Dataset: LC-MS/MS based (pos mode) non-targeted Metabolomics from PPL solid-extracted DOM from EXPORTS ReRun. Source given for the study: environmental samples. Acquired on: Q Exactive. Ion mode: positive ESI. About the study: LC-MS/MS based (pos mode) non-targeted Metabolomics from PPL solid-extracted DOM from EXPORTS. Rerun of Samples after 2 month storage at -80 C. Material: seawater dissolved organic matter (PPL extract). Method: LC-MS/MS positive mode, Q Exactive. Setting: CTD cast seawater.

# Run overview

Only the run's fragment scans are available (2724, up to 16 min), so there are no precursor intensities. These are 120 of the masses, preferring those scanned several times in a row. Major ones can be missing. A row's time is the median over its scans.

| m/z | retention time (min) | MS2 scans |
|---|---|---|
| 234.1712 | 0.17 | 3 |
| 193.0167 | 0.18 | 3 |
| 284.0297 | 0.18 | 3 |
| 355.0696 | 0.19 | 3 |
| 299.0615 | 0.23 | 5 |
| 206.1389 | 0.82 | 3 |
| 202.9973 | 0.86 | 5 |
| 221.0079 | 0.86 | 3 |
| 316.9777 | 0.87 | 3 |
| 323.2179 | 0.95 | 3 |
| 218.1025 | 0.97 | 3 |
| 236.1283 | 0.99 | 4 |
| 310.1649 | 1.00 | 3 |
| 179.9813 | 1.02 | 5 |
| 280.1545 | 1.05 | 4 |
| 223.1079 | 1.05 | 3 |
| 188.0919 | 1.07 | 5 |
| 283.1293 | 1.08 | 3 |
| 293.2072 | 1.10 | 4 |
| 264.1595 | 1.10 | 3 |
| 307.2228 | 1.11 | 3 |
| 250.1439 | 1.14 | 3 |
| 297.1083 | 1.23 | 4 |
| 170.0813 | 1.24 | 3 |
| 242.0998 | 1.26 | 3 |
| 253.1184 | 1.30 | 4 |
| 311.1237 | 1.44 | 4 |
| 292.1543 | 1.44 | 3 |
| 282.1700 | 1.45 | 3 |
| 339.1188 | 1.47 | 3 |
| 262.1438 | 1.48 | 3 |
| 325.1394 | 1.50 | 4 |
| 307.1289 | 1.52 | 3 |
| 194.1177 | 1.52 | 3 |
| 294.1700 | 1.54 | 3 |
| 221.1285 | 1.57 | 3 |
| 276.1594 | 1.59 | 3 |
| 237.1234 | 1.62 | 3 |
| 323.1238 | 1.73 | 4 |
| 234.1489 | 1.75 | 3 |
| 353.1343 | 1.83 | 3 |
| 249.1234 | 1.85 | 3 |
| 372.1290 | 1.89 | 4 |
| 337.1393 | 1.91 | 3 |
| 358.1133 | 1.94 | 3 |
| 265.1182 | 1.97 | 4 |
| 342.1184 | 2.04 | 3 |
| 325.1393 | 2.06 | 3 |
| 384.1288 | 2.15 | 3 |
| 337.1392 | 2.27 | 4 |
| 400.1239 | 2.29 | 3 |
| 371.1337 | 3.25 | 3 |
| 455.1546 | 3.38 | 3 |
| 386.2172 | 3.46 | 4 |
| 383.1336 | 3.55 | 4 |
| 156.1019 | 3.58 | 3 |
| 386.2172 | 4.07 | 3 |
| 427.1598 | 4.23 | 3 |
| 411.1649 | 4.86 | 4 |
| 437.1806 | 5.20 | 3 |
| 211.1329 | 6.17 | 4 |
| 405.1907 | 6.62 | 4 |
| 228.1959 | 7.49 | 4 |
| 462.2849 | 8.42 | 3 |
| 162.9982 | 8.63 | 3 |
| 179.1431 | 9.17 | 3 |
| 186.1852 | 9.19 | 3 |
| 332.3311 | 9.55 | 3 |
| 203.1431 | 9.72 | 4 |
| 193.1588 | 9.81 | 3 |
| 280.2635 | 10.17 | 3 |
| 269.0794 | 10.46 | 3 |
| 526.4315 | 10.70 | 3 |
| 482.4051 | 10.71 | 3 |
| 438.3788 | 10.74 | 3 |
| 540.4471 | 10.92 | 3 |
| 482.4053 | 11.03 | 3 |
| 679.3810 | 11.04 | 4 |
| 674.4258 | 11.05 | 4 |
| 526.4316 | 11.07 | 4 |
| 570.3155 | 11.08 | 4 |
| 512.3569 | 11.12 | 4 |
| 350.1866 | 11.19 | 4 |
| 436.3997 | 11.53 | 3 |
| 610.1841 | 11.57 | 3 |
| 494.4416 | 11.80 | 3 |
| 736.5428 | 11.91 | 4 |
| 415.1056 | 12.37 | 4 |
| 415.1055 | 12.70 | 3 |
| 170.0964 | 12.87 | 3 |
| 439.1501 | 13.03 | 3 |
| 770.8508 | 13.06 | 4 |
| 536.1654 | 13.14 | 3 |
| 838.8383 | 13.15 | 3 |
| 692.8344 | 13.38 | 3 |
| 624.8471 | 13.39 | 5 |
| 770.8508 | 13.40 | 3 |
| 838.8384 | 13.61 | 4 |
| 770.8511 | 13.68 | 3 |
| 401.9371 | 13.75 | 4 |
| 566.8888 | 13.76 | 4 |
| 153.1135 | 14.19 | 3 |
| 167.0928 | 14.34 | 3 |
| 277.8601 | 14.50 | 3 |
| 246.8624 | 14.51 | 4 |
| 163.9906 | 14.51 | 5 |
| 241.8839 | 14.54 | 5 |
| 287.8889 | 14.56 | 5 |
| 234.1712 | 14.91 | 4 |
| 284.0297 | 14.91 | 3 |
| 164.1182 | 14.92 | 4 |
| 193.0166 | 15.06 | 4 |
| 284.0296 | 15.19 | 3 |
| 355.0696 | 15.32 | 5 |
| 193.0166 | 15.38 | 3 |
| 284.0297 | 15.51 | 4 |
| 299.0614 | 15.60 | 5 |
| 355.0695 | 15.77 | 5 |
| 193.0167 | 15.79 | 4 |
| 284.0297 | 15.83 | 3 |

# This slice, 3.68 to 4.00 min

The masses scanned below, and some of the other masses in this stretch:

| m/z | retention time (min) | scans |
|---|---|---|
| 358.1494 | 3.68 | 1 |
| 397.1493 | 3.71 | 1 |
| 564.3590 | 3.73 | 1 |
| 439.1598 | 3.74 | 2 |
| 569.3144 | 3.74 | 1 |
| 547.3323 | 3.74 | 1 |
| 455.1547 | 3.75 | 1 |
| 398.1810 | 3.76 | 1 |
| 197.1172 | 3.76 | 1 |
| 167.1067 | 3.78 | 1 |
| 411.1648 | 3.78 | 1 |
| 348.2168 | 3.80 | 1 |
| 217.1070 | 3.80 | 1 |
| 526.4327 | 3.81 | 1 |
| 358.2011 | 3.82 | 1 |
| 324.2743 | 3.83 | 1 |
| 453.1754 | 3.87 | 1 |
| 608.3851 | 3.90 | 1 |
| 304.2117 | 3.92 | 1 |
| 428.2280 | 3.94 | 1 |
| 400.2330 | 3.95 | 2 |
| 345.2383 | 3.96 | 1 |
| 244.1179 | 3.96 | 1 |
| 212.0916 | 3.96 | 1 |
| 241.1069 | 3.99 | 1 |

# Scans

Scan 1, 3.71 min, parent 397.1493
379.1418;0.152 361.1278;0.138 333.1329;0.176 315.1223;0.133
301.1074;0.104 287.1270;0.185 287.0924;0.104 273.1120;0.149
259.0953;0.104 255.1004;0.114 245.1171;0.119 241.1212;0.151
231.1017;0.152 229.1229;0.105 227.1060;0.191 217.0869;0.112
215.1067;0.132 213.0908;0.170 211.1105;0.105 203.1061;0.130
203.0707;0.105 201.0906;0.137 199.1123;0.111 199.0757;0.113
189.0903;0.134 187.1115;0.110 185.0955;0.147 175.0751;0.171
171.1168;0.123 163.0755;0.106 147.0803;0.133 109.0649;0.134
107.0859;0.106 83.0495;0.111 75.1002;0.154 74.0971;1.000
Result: Ion C19H25O9+, likely [M+H]+ of C19H24O9; structure open.

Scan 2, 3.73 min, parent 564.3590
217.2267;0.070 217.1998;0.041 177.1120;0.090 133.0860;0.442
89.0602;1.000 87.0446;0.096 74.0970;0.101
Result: Composition C24H54NO13+; not identified further. Likely class: Organooxygen compounds.
Fragment ions:
- 177.1120 C8H17O4+
- 133.0860 C6H13O3+
- 89.0602 C4H9O2+
- 87.0446 C4H7O2+

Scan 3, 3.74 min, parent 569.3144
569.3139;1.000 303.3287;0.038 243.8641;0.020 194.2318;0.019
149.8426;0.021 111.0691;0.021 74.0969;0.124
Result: Composition C24H50NaO13+; not identified further. This ion alone may not settle the call.

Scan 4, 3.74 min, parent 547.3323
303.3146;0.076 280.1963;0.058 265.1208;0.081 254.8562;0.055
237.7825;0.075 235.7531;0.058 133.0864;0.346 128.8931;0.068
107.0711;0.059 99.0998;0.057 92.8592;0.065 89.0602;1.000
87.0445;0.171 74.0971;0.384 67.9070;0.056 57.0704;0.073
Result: [M+H]+ of C24H50O13; best candidate, uncertain: dodecaethylene glycol, OCCOCCOCCOCCOCCOCCOCCOCCOCCOCCOCCOCCO.
Chance of each structure for C24H50O13 [M+H]+:
- 61% dodecaethylene glycol, OCCOCCOCCOCCOCCOCCOCCOCCOCCOCCOCCOCCO
- 39% none of these
Fragment ions:
- 133.0864 C6H13O3+
- 107.0711 C4H11O3+
- 89.0602 C4H9O2+
- 87.0445 C4H7O2+
- 57.0704 C4H9+

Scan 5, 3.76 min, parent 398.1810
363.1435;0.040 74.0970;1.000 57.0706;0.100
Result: Ion formula probably C19H28NO8+.
Fragment ions:
- 74.0970 C4H12N+
- 57.0706 C4H9+

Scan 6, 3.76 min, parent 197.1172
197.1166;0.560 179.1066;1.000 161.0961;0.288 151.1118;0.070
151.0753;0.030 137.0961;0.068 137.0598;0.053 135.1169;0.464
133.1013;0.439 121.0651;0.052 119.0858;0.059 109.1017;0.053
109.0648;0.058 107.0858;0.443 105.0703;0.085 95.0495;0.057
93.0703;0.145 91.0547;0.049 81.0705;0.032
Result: [M+H]+ of Loliolide (C11H16O3); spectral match. CC1(C)CC(O)CC2(C)OC(=O)C=C12.
Fragment ions:
- 197.1166 precursor
- 179.1066 C11H15O2+ (loss of H2O)
- 161.0961 C11H13O+ (loss of 2 H2O)
- 151.1118 C10H15O+ (loss of CH2O2)
- 151.0753 C9H11O2+ (loss of C2H6O)
- 137.0961 C9H13O+ (loss of C2H4O2)
- 137.0598 C8H9O2+ (loss of C3H8O)
- 135.1169 C10H15+ (loss of CH2O3)
- 133.1013 C10H13+ (loss of CH2O2 + H2O)
- 121.0651 C8H9O+ (loss of C3H8O2)
- 119.0858 C9H11+ (loss of C2H6O3)
- 109.1017 C8H13+ (loss of C3H4O3)
- 109.0648 C7H9O+ (loss of C4H8O2)
- 107.0858 C8H11+ (loss of C3H6O3)
- 105.0703 C8H9+ (loss of C3H8O3)
- 95.0495 C6H7O+ (loss of C5H10O2)
- 93.0703 C7H9+ (loss of C4H8O3)
- 91.0547 C7H7+ (loss of C4H10O3)
- 81.0705 C6H9+ (loss of C5H8O3)

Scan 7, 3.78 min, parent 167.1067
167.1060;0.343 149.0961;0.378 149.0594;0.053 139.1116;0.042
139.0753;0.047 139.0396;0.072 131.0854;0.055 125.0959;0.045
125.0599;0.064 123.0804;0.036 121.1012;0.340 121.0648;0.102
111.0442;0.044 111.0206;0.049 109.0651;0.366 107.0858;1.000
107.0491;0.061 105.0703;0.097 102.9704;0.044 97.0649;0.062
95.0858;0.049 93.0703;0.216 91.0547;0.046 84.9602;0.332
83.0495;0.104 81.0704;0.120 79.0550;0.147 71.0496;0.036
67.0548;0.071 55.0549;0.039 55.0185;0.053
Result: Composition C10H15O2+; not identified further.
Fragment ions:
- 167.1060 precursor
- 149.0961 C10H13O+ (loss of H2O)
- 139.1116 C9H15O+ (loss of CO)
- 139.0753 C8H11O2+ (loss of C2H4)
- 131.0854 C10H11+ (loss of 2 H2O)
- 125.0959 C8H13O+ (loss of C2H2O)
- 125.0599 C7H9O2+ (loss of C3H6)
- 121.1012 C9H13+ (loss of CH2O2)
- 121.0648 C8H9O+ (loss of C2H6O)
- 111.0442 C6H7O2+ (loss of C4H8)
- 109.0651 C7H9O+ (loss of C3H6O)
- 107.0858 C8H11+ (loss of C2H4O2)
- 107.0491 C7H7O+ (loss of C3H8O)
- 105.0703 C8H9+ (loss of C2H6O2)
- 97.0649 C6H9O+ (loss of C4H6O)
- 95.0858 C7H11+ (loss of C3H4O2)
- 93.0703 C7H9+ (loss of C3H6O2)
- 91.0547 C7H7+ (loss of C3H8O2)
- 83.0495 C5H7O+ (loss of C5H8O)
- 81.0704 C6H9+ (loss of C4H6O2)
- 79.0550 C6H7+ (loss of C4H8O2)
- 67.0548 C5H7+ (loss of C5H8O2)
- 55.0185 C3H3O+ (loss of C7H12O)

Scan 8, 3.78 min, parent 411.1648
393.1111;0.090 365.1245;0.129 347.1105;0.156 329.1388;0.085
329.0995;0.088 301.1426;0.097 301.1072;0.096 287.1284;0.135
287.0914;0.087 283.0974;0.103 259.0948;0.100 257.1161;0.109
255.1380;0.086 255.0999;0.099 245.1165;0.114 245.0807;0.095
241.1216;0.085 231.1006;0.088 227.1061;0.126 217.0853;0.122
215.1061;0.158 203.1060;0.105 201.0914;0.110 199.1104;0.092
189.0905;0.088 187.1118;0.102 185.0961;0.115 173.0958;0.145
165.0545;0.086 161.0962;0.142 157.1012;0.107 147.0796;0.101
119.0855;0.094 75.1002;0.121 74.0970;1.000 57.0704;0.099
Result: Ion C20H27O9+, likely [M+H]+ of C20H26O9; structure open.

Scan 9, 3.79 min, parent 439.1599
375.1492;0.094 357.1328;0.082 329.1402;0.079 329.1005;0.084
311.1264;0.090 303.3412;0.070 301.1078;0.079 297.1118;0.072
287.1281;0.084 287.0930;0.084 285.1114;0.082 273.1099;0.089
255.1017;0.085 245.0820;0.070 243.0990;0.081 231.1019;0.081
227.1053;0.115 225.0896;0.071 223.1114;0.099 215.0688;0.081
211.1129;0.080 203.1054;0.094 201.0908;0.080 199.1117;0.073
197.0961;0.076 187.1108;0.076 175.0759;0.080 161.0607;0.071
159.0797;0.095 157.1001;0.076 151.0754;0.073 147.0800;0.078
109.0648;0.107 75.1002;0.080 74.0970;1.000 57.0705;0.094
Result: Ion formula probably C21H27O10+. A better scan would help confirm this. Some main peaks are unassigned, so the spectrum may be mixed.

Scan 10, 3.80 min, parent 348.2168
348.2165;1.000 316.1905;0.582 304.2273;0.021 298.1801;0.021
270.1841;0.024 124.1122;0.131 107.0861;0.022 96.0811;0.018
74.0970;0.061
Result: Ion C20H30NO4+, likely [M+H]+ of C20H29NO4; structure open.

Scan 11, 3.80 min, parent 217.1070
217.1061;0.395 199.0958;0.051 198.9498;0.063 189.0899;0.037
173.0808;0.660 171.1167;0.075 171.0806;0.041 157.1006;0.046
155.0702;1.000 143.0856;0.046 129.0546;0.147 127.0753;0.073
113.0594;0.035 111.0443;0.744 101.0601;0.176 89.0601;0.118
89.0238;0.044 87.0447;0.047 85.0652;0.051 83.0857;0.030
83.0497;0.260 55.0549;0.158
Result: [M+H]+ of C10H16O5; best candidate, uncertain: Lactone G (AA-DEG), O=C1CCCCC(=O)OCCOCCO1.
Chance of each structure for C10H16O5 [M+H]+:
- 51% Lactone G (AA-DEG), O=C1CCCCC(=O)OCCOCCO1
- 49% none of these
Fragment ions:
- 217.1061 precursor
- 173.0808 C8H13O4+ (loss of C2H4O)
- 155.0702 C8H11O3+ (loss of C2H6O2)
- 129.0546 C6H9O3+ (loss of C4H8O2)
- 127.0753 C7H11O2+ (loss of C3H6O3)
- 111.0443 C6H7O2+ (loss of C4H10O3)
- 101.0601 C5H9O2+ (loss of C5H8O3)
- 89.0601 C4H9O2+ (loss of C6H8O3)
- 89.0238 C3H5O3+ (loss of C7H12O2)
- 87.0447 C4H7O2+ (loss of C6H10O3)
- 85.0652 C5H9O+ (loss of C5H8O4)
- 83.0497 C5H7O+ (loss of C5H10O4)
- 55.0549 C4H7+ (loss of C6H10O5)

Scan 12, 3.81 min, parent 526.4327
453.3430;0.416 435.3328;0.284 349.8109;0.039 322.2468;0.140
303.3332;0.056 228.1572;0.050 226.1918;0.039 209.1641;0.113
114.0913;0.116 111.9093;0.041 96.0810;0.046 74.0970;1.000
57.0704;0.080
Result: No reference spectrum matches. No formula scored well. Small ions: 114.0913 C6H12NO+, 74.0970 C4H12N+, 57.0704 C4H9+.

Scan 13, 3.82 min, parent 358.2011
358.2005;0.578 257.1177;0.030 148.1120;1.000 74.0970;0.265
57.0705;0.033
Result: Ion formula probably C21H28NO4+.
Fragment ions:
- 358.2005 precursor
- 148.1120 C10H14N+
- 74.0970 C4H12N+

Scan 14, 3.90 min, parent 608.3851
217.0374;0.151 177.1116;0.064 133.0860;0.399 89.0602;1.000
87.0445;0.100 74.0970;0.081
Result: HO-PEG13-OH, OCCOCCOCCOCCOCCOCCOCCOCCOCCOCCOCCOCCOCCO; C26H54O14, [M+NH4]+. No standard was run.
Chance of each structure for C26H54O14 [M+NH4]+:
- 95% HO-PEG13-OH, OCCOCCOCCOCCOCCOCCOCCOCCOCCOCCOCCOCCOCCO
- 5% none of these
Fragment ions:
- 217.0374 C11H7NO4+•
- 133.0860 C6H13O3+ from *CCOCCOCCO
- 89.0602 C4H9O2+ from *CCOCCO
- 87.0445 C4H7O2+

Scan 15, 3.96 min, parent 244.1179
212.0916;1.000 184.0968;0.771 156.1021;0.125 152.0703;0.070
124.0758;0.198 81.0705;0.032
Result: Composition C11H18NO5+; not identified further.
Fragment ions:
- 212.0916 C10H14NO4+ (loss of CH4O)
- 184.0968 C9H14NO3+ (loss of C2H4O2)
- 156.1021 C8H14NO2+ (loss of C3H4O3)
- 152.0703 C8H10NO2+ (loss of C3H8O3)
- 124.0758 C7H10NO+ (loss of C4H8O4)

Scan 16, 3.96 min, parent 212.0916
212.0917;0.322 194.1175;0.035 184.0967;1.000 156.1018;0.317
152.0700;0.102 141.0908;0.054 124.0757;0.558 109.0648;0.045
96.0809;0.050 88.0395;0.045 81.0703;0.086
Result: Composition C10H14NO4+; not identified further.
Fragment ions:
- 212.0917 precursor
- 184.0967 C9H14NO3+ (loss of CO)
- 156.1018 C8H14NO2+ (loss of C2O2)
- 141.0908 C8H13O2+ (loss of C2HNO2)
- 124.0757 C7H10NO+ (loss of C3H4O3)
- 109.0648 C7H9O+ (loss of C3H5NO3)
- 96.0809 C6H10N+ (loss of C4H4O4)
- 88.0395 C3H6NO2+ (loss of C7H8O2)
- 81.0703 C6H9+ (loss of C4H5NO4)

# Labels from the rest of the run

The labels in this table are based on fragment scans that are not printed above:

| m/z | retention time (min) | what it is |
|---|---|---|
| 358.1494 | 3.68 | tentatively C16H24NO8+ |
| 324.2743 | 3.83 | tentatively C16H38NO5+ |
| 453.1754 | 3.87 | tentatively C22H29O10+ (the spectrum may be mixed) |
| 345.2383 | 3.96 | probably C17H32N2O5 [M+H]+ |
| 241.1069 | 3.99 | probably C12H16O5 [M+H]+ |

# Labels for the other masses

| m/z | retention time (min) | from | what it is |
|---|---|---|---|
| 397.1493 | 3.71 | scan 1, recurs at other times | probably C19H24O9 [M+H]+ (perhaps background, or a peak's tail) |
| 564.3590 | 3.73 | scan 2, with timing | probably [M+NH4]+ of the molecule that gives 547.3323 (tentatively dodecaethylene glycol), usually a lab contaminant |
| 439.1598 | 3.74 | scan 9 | tentatively C21H27O10+ (the spectrum may be mixed) |
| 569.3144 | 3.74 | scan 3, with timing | probably [M+Na]+ of the molecule that gives 547.3323 (tentatively dodecaethylene glycol), usually a lab contaminant |
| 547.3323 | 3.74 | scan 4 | tentatively dodecaethylene glycol, C24H50O13 [M+H]+, usually a lab contaminant |
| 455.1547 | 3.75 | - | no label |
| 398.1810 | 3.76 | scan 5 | tentatively C19H28NO8+ |
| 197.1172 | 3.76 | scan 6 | putatively Loliolide, C11H16O3 [M+H]+ |
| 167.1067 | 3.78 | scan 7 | C10H15O2+ |
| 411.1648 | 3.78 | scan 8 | probably C20H26O9 [M+H]+ |
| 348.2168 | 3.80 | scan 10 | probably C20H29NO4 [M+H]+ |
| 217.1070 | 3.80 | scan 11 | tentatively Lactone G (AA-DEG), C10H16O5 [M+H]+, usually a lab contaminant |
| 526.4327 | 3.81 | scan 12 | no label |
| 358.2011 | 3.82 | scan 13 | tentatively C21H28NO4+ |
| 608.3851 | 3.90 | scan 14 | HO-PEG13-OH, C26H54O14 [M+NH4]+, usually a lab contaminant |
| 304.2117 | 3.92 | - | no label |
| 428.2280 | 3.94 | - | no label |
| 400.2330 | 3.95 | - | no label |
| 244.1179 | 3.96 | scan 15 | C11H18NO5+ |
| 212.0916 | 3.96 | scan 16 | C10H14NO4+ |

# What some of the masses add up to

- At 3.74 min, 3 masses probably come from one molecule, tentatively dodecaethylene glycol (C24H50O13), usually a lab contaminant: 547.3323 [M+H]+, 569.3144 [M+Na]+ and 564.3590 [M+NH4]+.